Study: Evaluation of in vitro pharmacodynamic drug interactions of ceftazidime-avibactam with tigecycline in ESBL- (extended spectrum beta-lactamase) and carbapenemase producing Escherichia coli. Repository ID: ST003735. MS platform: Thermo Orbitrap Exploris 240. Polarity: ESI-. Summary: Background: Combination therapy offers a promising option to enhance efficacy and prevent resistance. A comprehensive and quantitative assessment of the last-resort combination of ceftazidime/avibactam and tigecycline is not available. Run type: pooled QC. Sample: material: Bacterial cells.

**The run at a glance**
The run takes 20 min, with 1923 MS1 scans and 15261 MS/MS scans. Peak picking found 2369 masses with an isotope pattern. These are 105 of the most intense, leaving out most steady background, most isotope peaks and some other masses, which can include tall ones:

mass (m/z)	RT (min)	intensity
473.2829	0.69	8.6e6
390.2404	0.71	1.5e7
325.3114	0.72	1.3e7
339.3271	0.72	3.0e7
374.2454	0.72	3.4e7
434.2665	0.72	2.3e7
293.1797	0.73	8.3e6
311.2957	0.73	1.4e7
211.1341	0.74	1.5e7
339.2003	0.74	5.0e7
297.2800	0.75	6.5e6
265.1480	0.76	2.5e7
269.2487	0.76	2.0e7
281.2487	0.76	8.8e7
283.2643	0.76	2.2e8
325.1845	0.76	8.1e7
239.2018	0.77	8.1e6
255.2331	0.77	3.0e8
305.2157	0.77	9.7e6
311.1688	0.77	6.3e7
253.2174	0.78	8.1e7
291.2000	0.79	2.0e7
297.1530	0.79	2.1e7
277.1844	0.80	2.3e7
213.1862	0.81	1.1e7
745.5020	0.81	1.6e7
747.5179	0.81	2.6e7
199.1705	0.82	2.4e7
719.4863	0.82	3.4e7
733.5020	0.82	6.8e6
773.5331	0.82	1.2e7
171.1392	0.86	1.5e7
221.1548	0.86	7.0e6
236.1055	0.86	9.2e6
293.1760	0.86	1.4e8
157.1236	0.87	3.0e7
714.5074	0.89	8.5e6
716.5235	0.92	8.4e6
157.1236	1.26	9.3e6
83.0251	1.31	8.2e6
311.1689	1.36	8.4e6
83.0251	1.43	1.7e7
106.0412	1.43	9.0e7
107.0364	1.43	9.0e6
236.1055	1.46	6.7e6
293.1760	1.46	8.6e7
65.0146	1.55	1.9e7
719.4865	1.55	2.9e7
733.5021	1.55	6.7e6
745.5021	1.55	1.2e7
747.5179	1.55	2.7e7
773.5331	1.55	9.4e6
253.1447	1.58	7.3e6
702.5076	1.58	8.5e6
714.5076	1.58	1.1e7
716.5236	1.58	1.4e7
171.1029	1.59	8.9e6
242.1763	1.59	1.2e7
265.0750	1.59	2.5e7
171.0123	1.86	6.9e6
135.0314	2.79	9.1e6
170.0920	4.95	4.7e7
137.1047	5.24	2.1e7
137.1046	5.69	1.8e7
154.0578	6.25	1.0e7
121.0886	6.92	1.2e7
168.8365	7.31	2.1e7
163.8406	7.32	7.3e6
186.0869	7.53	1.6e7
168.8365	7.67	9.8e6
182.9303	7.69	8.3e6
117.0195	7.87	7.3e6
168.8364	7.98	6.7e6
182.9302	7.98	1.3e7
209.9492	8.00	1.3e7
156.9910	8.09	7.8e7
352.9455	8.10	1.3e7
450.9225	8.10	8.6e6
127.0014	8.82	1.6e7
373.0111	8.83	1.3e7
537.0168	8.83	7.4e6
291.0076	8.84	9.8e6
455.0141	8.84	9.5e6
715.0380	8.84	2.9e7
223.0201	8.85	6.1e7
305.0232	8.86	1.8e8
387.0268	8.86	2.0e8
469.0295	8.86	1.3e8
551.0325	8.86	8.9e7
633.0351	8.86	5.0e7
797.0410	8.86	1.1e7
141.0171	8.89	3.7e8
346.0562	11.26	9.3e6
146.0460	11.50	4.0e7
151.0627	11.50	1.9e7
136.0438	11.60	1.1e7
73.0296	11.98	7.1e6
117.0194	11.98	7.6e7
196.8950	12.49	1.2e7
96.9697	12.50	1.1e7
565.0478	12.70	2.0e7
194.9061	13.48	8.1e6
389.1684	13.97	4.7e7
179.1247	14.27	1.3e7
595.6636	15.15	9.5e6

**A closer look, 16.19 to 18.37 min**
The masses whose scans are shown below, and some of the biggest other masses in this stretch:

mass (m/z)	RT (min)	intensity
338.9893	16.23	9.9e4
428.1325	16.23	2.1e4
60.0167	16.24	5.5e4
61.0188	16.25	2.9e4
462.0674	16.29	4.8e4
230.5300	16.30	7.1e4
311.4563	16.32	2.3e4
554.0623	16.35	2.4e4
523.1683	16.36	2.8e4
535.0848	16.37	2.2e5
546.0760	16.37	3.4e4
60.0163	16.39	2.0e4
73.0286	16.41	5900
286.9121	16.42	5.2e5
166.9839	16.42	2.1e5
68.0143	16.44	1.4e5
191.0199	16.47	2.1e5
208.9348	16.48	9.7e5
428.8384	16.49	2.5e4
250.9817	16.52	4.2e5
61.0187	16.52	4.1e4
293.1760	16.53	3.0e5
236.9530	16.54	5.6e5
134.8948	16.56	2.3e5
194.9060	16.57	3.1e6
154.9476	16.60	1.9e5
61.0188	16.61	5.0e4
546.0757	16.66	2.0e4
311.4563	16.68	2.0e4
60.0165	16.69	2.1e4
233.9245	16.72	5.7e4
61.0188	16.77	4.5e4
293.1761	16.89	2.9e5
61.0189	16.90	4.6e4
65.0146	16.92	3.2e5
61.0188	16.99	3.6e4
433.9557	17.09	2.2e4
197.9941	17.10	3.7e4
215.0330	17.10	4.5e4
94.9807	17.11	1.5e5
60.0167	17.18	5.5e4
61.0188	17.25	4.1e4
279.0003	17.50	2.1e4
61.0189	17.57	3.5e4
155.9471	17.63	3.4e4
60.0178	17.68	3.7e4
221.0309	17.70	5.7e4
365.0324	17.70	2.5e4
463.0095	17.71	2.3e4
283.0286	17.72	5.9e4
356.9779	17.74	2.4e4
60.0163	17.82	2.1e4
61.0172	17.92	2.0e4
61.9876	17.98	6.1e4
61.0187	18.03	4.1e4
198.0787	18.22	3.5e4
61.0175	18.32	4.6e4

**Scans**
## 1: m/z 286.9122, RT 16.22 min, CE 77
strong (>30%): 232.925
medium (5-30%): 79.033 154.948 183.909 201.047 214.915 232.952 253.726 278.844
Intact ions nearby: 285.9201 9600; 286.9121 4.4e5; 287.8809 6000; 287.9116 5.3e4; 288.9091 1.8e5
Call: Reads as inorganic or metal-containing ion. A better scan would help confirm this. Confidence 0.78.

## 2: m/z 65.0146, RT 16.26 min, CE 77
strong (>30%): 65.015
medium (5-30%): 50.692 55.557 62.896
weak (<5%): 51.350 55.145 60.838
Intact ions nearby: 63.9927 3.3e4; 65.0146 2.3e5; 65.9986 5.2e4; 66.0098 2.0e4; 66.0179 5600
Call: Ion formula C3HN2-; adduct and structure open. A better scan would help confirm this.

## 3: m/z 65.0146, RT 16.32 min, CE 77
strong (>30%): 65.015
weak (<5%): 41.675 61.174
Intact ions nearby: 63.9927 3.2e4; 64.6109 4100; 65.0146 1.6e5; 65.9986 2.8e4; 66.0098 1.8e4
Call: Ion formula C3HN2-; adduct and structure open. A better scan would help confirm this.

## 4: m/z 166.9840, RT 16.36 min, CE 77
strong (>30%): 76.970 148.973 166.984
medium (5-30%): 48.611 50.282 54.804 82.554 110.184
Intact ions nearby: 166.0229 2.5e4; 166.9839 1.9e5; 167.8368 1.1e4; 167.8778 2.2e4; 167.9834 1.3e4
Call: Reads as inorganic or metal-containing ion. Confidence 0.80.

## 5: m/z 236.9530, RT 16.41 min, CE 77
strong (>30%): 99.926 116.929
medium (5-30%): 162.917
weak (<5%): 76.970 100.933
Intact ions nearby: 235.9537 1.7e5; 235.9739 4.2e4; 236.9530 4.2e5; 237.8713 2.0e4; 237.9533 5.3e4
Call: Reads as metal adduct ion. Confidence 0.53.

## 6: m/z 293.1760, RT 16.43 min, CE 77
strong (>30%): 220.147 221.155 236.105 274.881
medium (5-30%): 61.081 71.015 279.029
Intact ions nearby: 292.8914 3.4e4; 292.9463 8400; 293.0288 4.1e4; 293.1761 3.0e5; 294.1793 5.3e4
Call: 6-Gingerol, C17H26O4, [M-H]-, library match (level 2). SMILES CCCCCC(O)CC(=O)CCc1ccc(O)c(OC)c1 A positional isomer or stereoisomer could give the same spectrum. Belongs to Benzenoids > Phenols.
Fragment ions:
236.105 C13H16O4-•
221.155 C14H21O2- (C3H4O2 lost)
220.147 C14H20O2-•
71.015 C3H3O2-

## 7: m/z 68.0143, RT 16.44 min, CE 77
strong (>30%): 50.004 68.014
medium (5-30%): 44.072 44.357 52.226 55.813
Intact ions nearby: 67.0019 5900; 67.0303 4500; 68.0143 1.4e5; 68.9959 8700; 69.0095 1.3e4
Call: Likely formula C3H3NO ([M-H]-, ion C3H2NO-). Confidence 0.91.
Fragment ions:
68.014 C3H2NO- (precursor)
50.004 C3N- (H2O lost)

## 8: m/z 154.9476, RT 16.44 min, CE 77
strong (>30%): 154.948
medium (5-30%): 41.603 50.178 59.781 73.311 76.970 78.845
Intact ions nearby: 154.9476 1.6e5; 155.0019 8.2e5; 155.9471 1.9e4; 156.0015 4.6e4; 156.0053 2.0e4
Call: Best ion formula, uncertain: C2H3O4S2-. A better scan would help confirm this. The spectrum may be mixed.

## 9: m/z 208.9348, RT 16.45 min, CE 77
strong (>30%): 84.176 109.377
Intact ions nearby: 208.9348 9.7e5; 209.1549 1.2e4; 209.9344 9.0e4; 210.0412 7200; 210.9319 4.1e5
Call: Best ion formula, uncertain: C5H3Cl2N2OS-. A better scan would help confirm this. Some main peaks are unassigned, so the spectrum may be mixed.

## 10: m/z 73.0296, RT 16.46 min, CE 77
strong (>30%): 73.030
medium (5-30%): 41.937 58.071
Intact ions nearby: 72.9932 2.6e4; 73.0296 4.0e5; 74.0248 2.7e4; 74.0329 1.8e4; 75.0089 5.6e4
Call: Ion formula C3H5O2-; adduct and structure open. A better scan would help confirm this.

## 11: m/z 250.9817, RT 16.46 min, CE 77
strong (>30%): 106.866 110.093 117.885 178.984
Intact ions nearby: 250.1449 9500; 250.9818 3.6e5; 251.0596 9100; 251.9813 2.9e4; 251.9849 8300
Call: Reads as inorganic or metal-containing ion. Confidence 0.65.

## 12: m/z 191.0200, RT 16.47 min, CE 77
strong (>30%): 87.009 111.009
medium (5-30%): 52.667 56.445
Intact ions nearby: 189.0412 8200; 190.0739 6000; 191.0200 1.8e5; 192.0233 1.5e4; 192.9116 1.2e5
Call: [M-H]- of C6H8O7; a weak lead is Citric acid, O=C(O)CC(O)(CC(=O)O)C(=O)O or something close to it. A better scan would help confirm this. Confidence 0.58.
Fragment ions:
111.009 C5H3O3- (CH4O4 lost)
87.009 C3H3O3-
Ranked candidates for C6H8O7 [M-H]-:
Citric acid, O=C(O)CC(O)(CC(=O)O)C(=O)O (0.43)
2-(dioxiran-3-ylmethyl)-2-hydroxybutanedioic acid, O=C(O)CC(O)(CC1OO1)C(=O)O (0.11)
4,5-dehydro-glucuronic acid, O=C(O)C1=C(O)C(O)C(O)C(O)O1 (0.04)
not listed (0.42)

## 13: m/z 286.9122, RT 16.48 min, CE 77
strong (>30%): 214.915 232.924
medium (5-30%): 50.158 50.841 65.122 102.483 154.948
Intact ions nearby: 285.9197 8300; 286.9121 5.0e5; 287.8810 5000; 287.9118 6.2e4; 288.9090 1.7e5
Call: Reads as inorganic or metal-containing ion. A better scan would help confirm this. Confidence 0.78.

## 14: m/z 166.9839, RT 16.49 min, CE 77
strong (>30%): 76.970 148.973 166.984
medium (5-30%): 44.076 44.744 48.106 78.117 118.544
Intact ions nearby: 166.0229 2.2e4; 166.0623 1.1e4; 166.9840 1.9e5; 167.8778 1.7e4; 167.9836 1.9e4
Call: Reads as inorganic or metal-containing ion. Confidence 0.80.

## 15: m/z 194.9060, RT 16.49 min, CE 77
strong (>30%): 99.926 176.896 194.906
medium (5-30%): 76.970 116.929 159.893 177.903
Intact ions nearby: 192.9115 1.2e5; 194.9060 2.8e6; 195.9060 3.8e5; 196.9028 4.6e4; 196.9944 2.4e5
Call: Reads as inorganic or metal-containing ion. Confidence 0.80.

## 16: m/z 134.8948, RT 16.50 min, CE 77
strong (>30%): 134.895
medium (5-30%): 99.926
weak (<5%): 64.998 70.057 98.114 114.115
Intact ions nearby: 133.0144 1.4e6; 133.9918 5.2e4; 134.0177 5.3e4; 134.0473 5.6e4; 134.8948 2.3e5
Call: Reads as inorganic or metal-containing ion. A better scan would help confirm this. Confidence 0.78.

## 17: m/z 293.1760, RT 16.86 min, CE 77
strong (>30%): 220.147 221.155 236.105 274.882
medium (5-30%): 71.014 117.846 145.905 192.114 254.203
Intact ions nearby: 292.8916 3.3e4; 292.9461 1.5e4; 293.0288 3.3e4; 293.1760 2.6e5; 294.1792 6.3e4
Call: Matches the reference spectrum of 6-Gingerol. Formula C17H26O4, ion [M-H]-, structure CCCCCC(O)CC(=O)CCc1ccc(O)c(OC)c1. Belongs to Benzenoids / Phenols.
Fragment ions:
236.105 C13H16O4-•
221.155 C14H21O2- (C3H4O2 lost)
220.147 C14H20O2-•
71.014 C3H3O2-

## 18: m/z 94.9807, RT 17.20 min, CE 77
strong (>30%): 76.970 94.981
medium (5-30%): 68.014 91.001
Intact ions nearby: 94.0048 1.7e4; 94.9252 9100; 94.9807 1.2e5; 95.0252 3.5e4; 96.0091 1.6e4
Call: Ion formula CH3O3S-; adduct and structure open. Confidence 0.91.
Fragment ions:
94.981 CH3O3S- (precursor)
76.970 CHO2S- (H2O lost)
Ranked candidates for CH4O3S [M-H]-:
C=S(=O)(O)O (0.08)
Methanesulfonic acid, CS(=O)(=O)O (0.06)
hydroxymethanesulfinic acid, O=S(O)CO (0.04)
not listed (0.82)

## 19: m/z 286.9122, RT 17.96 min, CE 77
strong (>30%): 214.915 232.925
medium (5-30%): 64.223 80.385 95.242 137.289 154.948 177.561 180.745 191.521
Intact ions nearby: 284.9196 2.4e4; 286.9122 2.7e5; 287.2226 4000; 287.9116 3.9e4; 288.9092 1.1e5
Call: Reads as inorganic or metal-containing ion. A better scan would help confirm this. Confidence 0.78.

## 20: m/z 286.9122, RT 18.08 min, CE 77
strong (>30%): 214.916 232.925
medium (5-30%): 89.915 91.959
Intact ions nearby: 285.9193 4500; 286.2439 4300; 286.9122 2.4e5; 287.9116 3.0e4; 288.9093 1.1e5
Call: Reads as inorganic or metal-containing ion. A better scan would help confirm this. Confidence 0.78.

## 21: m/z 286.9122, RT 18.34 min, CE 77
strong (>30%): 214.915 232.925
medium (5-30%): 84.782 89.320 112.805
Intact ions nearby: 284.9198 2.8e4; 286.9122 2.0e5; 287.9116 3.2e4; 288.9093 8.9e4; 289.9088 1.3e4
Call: Reads as inorganic or metal-containing ion. A better scan would help confirm this. Confidence 0.78.

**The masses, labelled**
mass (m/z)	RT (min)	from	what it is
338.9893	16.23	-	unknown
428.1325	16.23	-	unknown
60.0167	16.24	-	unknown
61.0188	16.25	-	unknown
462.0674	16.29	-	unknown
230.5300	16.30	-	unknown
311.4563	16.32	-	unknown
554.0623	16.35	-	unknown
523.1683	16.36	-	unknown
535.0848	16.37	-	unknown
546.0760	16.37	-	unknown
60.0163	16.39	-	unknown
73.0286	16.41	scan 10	probably C3H5O2-
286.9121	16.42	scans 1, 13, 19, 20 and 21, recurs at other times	probably an inorganic or metal-containing ion (perhaps background, or a peak's tail)
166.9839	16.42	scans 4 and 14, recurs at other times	probably an inorganic or metal-containing ion (perhaps background, or a peak's tail)
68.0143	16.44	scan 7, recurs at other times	probably C3H3NO [M-H]- (perhaps background, or a peak's tail)
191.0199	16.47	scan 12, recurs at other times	tentatively Citric acid or an isomer, C6H8O7 [M-H]- (perhaps background, or a peak's tail)
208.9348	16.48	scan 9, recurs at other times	tentatively C5H3Cl2N2OS- (the spectrum may be mixed) (perhaps background, or a peak's tail)
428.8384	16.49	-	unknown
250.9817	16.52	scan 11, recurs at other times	probably an inorganic or metal-containing ion (perhaps background, or a peak's tail)
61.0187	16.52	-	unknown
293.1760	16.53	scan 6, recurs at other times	putatively 6-Gingerol, C17H26O4 [M-H]- (perhaps background, or a peak's tail)
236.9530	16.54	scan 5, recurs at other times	probably a metal adduct ion (perhaps background, or a peak's tail)
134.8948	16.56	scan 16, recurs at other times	probably an inorganic or metal-containing ion (perhaps background, or a peak's tail)
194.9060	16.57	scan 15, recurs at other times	probably an inorganic or metal-containing ion (perhaps background, or a peak's tail)
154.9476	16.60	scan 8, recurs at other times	tentatively C2H3O4S2- (the spectrum may be mixed) (perhaps background, or a peak's tail)
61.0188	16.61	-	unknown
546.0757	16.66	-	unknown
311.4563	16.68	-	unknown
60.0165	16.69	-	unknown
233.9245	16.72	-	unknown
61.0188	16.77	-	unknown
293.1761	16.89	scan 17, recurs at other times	putatively 6-Gingerol, C17H26O4 [M-H]- (perhaps background, or a peak's tail)
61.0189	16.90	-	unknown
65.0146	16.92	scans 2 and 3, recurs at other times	probably C3HN2- (perhaps background, or a peak's tail)
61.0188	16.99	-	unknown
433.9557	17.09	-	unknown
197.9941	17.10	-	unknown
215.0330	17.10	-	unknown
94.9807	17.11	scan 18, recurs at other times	CH3O3S- (perhaps background, or a peak's tail)
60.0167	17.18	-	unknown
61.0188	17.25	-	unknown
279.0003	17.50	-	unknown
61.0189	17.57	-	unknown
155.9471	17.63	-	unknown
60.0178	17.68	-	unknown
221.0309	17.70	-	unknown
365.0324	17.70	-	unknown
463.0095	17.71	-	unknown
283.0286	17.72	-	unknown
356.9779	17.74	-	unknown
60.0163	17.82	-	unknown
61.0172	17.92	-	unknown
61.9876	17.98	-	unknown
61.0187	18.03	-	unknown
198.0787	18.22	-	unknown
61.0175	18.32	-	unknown